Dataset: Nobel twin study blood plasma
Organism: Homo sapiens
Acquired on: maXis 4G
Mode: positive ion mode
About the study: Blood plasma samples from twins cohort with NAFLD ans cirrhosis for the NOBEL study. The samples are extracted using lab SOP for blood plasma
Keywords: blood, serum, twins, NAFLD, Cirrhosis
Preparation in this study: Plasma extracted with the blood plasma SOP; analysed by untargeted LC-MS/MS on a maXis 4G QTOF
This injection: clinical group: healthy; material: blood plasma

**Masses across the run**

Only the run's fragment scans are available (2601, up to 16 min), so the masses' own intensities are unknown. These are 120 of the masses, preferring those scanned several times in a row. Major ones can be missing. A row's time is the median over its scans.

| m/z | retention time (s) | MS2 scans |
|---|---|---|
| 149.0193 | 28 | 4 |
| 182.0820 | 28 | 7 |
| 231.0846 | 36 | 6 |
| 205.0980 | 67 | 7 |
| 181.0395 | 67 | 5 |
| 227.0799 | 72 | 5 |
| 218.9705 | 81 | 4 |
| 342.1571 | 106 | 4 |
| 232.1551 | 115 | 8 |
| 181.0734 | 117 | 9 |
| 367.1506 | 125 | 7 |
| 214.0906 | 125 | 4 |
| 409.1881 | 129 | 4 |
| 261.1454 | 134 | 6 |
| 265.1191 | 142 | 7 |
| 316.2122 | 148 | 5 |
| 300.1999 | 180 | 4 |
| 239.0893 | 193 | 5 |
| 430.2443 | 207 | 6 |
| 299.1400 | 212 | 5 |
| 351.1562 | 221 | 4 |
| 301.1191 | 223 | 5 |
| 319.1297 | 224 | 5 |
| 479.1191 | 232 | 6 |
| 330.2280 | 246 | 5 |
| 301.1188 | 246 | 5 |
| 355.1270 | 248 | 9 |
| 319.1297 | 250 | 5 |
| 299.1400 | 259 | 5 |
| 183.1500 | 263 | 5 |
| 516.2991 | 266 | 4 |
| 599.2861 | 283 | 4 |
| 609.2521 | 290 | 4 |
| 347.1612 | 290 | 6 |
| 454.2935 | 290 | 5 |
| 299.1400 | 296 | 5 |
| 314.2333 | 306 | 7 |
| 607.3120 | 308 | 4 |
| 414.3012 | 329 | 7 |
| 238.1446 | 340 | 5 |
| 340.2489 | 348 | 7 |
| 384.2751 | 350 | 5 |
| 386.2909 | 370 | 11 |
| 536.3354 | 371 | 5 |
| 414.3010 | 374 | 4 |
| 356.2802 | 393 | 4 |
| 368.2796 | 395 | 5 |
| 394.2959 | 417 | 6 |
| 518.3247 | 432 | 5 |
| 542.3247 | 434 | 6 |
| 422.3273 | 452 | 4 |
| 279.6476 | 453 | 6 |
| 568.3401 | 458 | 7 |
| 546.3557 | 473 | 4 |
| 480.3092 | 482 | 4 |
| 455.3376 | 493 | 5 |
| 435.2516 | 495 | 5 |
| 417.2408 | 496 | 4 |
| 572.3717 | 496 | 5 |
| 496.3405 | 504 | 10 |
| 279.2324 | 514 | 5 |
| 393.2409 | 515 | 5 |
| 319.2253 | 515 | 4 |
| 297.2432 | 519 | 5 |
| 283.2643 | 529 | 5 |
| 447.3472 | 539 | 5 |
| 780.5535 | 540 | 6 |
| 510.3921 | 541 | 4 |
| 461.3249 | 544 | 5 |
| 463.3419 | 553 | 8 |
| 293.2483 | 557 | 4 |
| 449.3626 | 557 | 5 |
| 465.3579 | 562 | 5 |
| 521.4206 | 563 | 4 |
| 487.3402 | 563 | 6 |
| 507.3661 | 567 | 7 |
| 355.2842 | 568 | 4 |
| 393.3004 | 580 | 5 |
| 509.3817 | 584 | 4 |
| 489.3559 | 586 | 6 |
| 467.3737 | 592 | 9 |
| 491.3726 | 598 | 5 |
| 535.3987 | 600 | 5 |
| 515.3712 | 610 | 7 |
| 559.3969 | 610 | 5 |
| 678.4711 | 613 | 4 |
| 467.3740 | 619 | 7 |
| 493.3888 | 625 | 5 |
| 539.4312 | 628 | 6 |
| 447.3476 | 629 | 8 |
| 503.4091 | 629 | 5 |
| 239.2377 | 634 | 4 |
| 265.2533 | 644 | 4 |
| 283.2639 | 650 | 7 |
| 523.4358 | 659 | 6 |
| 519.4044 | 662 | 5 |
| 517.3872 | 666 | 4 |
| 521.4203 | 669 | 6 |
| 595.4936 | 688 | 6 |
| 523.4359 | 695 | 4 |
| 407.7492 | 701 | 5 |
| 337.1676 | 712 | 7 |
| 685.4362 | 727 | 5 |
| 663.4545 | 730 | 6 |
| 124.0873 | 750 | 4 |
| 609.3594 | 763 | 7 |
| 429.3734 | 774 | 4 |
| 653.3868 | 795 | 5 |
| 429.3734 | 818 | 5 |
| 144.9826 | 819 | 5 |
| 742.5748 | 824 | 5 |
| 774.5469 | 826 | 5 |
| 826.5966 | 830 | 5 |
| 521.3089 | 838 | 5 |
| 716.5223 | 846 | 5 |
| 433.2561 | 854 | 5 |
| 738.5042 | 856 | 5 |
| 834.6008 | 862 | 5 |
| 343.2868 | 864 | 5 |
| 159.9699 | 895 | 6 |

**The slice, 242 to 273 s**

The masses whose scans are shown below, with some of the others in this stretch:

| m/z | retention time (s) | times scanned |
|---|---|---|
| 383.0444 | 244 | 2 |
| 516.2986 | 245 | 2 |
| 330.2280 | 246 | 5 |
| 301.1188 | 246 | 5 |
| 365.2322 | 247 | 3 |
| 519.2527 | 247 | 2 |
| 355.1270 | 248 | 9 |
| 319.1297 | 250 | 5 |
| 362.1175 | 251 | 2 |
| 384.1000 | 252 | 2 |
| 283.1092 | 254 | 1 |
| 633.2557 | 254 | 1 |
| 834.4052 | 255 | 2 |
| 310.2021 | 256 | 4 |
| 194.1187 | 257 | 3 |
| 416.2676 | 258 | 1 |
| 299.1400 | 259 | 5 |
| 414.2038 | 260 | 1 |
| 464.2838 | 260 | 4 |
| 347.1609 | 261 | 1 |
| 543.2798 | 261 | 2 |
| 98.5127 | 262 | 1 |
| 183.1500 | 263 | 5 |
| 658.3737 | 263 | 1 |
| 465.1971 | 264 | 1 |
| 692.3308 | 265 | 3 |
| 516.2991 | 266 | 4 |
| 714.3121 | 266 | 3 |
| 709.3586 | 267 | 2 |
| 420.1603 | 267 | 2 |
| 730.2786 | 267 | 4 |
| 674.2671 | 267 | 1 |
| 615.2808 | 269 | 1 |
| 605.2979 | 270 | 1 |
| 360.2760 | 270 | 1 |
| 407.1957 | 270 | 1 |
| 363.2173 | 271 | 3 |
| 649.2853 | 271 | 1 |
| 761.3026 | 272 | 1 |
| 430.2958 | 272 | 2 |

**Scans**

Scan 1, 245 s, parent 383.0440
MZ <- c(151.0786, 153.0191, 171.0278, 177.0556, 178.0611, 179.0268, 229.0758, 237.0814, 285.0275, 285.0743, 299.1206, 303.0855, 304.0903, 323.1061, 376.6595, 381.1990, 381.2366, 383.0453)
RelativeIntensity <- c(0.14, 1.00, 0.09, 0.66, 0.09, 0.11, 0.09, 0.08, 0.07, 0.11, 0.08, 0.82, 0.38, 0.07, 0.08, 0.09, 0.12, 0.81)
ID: Ion C16H15O9S+, likely [M+H]+ of C16H14O9S; structure open.

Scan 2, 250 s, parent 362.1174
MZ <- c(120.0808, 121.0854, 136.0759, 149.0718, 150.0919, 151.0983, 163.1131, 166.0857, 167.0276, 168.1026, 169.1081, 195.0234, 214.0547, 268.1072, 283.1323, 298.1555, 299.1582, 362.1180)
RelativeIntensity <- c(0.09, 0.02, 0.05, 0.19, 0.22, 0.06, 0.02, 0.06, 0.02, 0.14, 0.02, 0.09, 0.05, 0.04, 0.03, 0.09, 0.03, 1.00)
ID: [M+H]+ of C17H19N3O4S. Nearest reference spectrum Omeprazole sulfone, COc1ccc2[nH]c(S(=O)(=O)Cc3ncc(C)c(OC)c3C)nc2c1; the fit is partial, so an isomer is as likely. Compound class: Organoheterocyclic compounds / Benzimidazoles.

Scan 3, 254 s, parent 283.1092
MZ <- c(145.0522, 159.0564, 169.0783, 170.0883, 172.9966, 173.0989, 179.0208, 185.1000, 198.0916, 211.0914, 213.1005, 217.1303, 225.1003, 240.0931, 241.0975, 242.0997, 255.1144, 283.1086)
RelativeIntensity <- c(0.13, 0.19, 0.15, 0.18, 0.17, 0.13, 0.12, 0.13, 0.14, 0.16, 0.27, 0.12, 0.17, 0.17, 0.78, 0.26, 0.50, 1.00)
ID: Precursor loses CO to 255.1144. Ion formula probably C16H15N2O3+. A better scan would help confirm this.

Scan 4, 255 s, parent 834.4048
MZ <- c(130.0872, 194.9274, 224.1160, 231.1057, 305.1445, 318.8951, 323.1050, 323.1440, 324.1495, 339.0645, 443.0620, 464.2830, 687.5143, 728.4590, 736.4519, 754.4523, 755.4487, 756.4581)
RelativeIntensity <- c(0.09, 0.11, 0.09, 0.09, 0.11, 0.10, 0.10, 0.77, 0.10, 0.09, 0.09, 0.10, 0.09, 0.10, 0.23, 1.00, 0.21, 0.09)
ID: Precursor loses SO3 to 754.4523. Fragments with one fitting formula: 130.0872 C6H12NO2+.

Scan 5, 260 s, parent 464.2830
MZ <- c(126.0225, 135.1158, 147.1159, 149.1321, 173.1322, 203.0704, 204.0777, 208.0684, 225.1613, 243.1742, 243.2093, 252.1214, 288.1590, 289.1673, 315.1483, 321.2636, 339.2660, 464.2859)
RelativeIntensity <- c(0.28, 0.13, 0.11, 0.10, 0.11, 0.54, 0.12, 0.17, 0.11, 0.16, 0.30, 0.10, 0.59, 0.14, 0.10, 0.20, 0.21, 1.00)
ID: Ion formula probably C26H42NO4S+. A better scan would help confirm this. Estimated probability 0.86.

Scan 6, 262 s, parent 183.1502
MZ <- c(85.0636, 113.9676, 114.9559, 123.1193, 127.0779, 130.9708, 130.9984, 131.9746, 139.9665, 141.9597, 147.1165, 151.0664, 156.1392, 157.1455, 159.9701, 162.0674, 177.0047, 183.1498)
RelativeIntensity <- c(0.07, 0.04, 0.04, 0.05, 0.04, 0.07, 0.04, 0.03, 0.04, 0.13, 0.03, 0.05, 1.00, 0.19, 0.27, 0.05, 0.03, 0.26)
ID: Precursor loses HCN to 156.1392. Ion C10H19N2O+, likely [M+H]+ of C10H18N2O; structure open. A better scan would help confirm this. Estimated probability 0.92.

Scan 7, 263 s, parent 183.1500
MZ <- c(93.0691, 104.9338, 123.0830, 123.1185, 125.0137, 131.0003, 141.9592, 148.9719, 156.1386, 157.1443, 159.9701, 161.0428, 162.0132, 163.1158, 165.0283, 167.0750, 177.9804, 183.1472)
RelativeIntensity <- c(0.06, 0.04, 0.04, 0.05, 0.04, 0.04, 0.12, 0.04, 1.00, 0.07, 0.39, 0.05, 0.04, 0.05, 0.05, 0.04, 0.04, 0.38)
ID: Precursor loses HCN to 156.1386. Ion C10H19N2O+, likely [M+H]+ of C10H18N2O; structure open. A better scan would help confirm this. Estimated probability 0.92.

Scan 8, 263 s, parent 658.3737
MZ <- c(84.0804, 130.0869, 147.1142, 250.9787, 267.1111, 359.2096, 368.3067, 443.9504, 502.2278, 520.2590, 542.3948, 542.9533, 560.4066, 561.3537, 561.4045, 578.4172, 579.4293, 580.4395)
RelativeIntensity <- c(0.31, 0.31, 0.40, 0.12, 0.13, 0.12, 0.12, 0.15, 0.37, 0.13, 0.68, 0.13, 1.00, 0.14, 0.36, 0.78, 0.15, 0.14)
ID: Precursor loses SO3 to 578.4172. Fragments with one fitting formula: 84.0804 C5H10N+. Commonly read as 84.0804 (lysine or pipecolate immonium), though other structures fit.

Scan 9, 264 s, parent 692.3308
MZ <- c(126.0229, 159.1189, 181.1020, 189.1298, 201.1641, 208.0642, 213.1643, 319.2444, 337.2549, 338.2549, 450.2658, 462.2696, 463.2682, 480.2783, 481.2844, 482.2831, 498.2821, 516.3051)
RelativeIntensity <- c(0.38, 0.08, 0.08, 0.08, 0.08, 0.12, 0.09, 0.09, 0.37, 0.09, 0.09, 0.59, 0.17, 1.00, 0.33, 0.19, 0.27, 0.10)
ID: Ion C32H54NO13S+, likely [M+H]+ of C32H53NO13S; structure open. Estimated probability 0.90. Likely class: Steroids and steroid derivatives.

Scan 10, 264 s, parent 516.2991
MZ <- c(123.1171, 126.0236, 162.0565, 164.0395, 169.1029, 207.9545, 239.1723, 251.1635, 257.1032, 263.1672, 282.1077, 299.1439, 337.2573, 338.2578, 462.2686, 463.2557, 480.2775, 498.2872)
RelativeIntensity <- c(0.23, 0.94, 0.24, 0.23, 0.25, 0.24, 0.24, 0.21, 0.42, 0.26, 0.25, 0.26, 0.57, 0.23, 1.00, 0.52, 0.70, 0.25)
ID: Precursor loses 2 H2O to 480.2775, 3 H2O to 462.2686. Ion C26H46NO7S+, likely [M+H]+ of C26H45NO7S; structure open. Estimated probability 0.90. Likely class: Steroids and steroid derivatives.
Possible structures for C26H45NO7S [M+H]+ (probability):
  0.07 taurohyocholic acid, CC(CCC(=O)NCCS(=O)(=O)O)C1CCC2C3C(O)C(O)C4CC(O)CCC4(C)C3CCC12C
  0.06 CC(CCC(=O)NCCS(=O)(=O)O)C1CCC2C3(O)CCC4CC(O)CCC4(C)C3CC(O)C12C
  0.87 none of these

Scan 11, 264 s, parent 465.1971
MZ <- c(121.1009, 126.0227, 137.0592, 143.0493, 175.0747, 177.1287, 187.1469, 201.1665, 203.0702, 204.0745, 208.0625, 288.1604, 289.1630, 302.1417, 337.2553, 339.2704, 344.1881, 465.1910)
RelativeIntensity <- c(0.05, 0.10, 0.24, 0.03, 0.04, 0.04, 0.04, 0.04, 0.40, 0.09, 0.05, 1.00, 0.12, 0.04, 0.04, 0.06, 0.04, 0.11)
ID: Ion formula probably C23H30NO9+. The selected precursor is its M+1 isotope peak. Estimated probability 0.65.

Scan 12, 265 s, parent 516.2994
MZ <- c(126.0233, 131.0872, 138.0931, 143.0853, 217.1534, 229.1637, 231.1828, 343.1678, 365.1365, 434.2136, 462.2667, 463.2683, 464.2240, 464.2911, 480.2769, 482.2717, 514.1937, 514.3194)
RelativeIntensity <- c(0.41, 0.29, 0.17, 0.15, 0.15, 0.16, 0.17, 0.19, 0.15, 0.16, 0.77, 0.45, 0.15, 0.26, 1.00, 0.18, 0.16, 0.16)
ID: Precursor loses 3 H2O to 462.2667. Ion formula probably C26H46NO7S+. Estimated probability 0.83. Likely class: Steroids and steroid derivatives.
Possible structures for C26H45NO7S [M+H]+ (probability):
  0.05 taurohyocholic acid, CC(CCC(=O)NCCS(=O)(=O)O)C1CCC2C3C(O)C(O)C4CC(O)CCC4(C)C3CCC12C
  0.03 CC(CCC(=O)NCCS(=O)(=O)O)C1CCC2C3CC(O)C4CC(O)CCC4(C)C3CC(O)C12C
  0.03 CC(CCC(=O)NCCS(=O)(=O)O)C1CCC2C3(O)CCC4CC(O)CCC4(C)C3CC(O)C12C
  0.89 none of these

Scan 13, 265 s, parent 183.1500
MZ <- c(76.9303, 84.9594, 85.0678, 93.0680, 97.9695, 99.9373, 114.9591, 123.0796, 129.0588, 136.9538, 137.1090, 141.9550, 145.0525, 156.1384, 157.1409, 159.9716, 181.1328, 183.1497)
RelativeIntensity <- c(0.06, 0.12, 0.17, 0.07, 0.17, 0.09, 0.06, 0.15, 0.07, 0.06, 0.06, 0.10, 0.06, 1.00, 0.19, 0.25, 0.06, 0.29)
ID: Precursor loses HCN to 156.1384. Ion formula probably C10H19N2O+.

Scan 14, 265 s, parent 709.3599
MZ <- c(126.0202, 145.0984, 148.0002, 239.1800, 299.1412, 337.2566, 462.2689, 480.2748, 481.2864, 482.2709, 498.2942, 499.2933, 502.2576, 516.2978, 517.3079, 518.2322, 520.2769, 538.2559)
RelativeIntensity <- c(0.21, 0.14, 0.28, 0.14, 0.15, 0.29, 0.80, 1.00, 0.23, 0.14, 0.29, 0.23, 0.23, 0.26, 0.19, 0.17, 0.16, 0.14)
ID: Elutes with scan 9, and the two masses fit one molecule, C32H53NO13S, as [M+H]+ there and [M+NH4]+ here. The ion is then C32H57N2O13S+.
Possible structures for C32H53NO13S [M+NH4]+ (probability):
  0.11 CC(CCC(=O)NCCS(=O)(=O)O)C1CCC2C3C(O)CC4CC(OC5OC(C(=O)O)C(O)C(O)C5O)CCC4(C)C3CC(O)C12C (in silico)
  0.89 none of these

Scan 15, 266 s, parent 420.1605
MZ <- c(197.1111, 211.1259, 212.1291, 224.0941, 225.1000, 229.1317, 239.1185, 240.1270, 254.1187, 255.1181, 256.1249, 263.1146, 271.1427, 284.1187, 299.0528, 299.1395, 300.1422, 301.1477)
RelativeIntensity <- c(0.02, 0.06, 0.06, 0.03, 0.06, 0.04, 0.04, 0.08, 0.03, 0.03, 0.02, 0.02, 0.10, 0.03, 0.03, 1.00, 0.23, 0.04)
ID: Ion C20H26N3O5S+, likely [M+H]+ of C20H25N3O5S; structure open. Estimated probability 0.74.

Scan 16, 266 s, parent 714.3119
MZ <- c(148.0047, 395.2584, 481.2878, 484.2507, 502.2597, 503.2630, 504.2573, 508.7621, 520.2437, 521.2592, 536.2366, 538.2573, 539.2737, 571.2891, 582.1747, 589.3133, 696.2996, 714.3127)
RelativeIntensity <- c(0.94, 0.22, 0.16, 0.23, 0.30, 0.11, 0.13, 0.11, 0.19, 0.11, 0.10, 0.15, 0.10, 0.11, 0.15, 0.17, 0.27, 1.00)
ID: Comes out with scan 9, and the two masses fit one molecule, C32H53NO13S, as [M+H]+ there and [M+Na]+ here. That would make the ion C32H53NNaO13S+.

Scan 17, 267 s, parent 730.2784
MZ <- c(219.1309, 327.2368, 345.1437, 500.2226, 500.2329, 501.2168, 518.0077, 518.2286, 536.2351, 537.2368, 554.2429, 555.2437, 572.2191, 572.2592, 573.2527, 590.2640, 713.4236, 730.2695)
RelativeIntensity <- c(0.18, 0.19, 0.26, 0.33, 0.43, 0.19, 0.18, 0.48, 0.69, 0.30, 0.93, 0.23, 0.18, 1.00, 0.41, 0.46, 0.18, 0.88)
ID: Unknown.

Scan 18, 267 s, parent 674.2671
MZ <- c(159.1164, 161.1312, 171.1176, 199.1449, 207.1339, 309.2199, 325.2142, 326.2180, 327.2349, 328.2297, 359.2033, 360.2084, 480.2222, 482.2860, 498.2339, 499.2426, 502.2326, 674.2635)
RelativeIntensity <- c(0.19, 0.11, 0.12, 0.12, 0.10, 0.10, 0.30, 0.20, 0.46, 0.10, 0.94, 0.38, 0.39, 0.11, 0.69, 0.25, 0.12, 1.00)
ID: Precursor loses C6H8O6 to 498.2339. Fragments with one fitting formula: 171.1176 C13H15+.

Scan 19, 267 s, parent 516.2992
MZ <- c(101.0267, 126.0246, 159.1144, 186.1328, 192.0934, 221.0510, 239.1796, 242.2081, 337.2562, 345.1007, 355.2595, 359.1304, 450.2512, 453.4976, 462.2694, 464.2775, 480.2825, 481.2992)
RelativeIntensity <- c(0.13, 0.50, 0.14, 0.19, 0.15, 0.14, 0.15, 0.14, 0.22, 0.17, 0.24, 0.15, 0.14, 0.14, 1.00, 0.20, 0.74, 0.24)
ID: Precursor loses 3 H2O to 462.2694. The ion is C26H46NO7S+. Estimated probability 0.96. Likely class: Steroids and steroid derivatives.
Possible structures for C26H45NO7S [M+H]+ (probability):
  0.05 CC(CCC(=O)NCCS(=O)(=O)O)C1CCC2C3(O)CCC4CC(O)CCC4(C)C3CC(O)C12C
  0.04 taurohyocholic acid, CC(CCC(=O)NCCS(=O)(=O)O)C1CCC2C3C(O)C(O)C4CC(O)CCC4(C)C3CCC12C
  0.04 CC(CCC(=O)NCCS(=O)(=O)O)C1CCC2C3CC(O)C4CC(O)CCC4(C)C3CC(O)C12C
  0.87 none of these

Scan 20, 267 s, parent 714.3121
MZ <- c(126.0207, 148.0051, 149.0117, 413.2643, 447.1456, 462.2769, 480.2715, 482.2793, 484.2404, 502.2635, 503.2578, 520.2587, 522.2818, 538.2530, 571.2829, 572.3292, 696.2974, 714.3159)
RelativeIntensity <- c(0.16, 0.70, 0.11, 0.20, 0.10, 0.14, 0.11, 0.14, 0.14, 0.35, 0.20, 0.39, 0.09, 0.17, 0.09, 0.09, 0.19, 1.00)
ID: Appears at about the same time as scan 9, and the two masses fit one molecule, C32H53NO13S, as [M+H]+ there and [M+Na]+ here. That would make the ion C32H53NNaO13S+.

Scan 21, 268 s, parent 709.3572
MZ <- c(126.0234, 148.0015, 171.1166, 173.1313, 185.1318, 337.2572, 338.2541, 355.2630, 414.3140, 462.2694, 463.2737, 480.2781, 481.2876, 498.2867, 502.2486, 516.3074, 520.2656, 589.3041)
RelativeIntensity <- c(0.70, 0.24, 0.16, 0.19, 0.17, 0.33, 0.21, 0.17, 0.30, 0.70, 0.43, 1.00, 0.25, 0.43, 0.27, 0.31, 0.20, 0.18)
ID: Elutes with scan 9, and the two masses fit one molecule, C32H53NO13S, as [M+H]+ there and [M+NH4]+ here. That would make the ion C32H57N2O13S+.

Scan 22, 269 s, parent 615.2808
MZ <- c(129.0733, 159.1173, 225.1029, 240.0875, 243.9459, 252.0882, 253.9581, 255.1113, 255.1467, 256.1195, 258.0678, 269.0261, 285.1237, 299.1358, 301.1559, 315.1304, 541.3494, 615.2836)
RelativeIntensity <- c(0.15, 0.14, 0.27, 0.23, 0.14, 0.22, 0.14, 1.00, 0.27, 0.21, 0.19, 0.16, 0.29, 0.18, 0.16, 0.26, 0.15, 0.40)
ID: Fragments with one fitting formula: 159.1173 C12H15+.

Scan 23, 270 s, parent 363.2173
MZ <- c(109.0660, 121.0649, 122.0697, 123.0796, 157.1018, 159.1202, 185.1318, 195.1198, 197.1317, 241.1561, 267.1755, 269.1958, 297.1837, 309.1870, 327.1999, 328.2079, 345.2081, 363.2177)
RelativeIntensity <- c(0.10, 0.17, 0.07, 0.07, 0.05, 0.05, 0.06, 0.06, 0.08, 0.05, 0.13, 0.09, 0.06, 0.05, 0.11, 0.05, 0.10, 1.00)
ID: Precursor loses H2O to 345.2081, 3 H2O to 309.1870. The ion is C21H31O5+. A better scan would help confirm this.

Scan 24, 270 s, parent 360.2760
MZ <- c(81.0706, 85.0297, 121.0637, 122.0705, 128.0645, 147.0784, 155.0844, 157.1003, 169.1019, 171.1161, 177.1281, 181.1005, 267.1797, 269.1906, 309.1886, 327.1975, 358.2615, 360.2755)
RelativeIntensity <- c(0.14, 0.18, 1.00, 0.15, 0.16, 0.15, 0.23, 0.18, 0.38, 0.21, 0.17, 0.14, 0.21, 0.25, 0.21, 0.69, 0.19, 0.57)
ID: Fragments with one fitting formula: 85.0297 C4H5O2+, 81.0706 C6H9+.

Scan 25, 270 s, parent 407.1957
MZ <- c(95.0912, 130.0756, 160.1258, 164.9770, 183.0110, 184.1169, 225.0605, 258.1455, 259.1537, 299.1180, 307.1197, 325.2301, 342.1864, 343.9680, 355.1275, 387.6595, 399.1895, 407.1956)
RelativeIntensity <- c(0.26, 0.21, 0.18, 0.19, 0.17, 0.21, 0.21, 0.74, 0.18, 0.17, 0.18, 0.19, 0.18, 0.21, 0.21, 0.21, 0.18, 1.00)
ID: Not annotated.

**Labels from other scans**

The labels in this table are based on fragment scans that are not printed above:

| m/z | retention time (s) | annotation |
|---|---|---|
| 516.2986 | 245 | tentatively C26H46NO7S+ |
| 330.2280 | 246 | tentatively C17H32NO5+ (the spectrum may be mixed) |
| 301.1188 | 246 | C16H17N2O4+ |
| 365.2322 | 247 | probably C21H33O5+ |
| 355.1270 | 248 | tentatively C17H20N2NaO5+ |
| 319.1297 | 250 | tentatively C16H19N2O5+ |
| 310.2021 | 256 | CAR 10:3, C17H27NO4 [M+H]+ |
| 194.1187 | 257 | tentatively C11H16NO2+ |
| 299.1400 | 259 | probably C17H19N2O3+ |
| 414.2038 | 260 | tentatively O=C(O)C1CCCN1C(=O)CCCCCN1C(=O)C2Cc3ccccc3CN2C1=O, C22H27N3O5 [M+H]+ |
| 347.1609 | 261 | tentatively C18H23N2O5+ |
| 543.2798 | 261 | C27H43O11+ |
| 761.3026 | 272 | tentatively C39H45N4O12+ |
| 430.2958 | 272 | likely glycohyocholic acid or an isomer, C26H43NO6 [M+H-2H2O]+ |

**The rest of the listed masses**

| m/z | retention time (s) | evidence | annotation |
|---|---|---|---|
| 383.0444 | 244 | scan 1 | probably C16H14O9S [M+H]+ |
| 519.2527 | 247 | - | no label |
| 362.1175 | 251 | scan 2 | tentatively Omeprazole sulfone or an isomer, C17H19N3O4S [M+H]+ |
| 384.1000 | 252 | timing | probably [M+Na]+ of the molecule that gives 362.1175 (tentatively Omeprazole sulfone or an isomer) |
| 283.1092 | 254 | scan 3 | tentatively C16H15N2O3+ |
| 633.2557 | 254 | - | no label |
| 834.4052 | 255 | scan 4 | no label |
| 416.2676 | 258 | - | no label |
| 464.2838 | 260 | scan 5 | tentatively C26H42NO4S+ |
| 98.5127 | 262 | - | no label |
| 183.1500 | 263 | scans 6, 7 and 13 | probably C10H18N2O [M+H]+ |
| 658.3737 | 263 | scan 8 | no label |
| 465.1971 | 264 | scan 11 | perhaps an isotope peak of C23H30NO9+ |
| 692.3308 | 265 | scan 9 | probably C32H53NO13S [M+H]+ |
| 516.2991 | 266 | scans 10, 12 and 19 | probably C26H45NO7S [M+H]+ |
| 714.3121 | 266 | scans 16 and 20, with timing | probably [M+Na]+ of the molecule that gives 692.3308 (C32H53NO13S) |
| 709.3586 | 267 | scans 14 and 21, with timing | probably [M+NH4]+ of the molecule that gives 692.3308 (C32H53NO13S) |
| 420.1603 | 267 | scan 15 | probably C20H25N3O5S [M+H]+ |
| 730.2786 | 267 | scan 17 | no label |
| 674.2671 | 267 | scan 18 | no label |
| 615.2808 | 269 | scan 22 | no label |
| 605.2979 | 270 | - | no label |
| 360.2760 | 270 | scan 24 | no label |
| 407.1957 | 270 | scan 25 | no label |
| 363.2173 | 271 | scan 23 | probably C21H31O5+ |
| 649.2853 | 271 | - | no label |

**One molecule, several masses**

- At 251 s, 2 masses probably come from one molecule, tentatively Omeprazole sulfone or an isomer (C17H19N3O4S): 362.1175 [M+H]+ and 384.1000 [M+Na]+.
- At 265 s, 3 masses probably come from one molecule, C32H53NO13S: 692.3308 [M+H]+, 714.3121 [M+Na]+ and 709.3586 [M+NH4]+.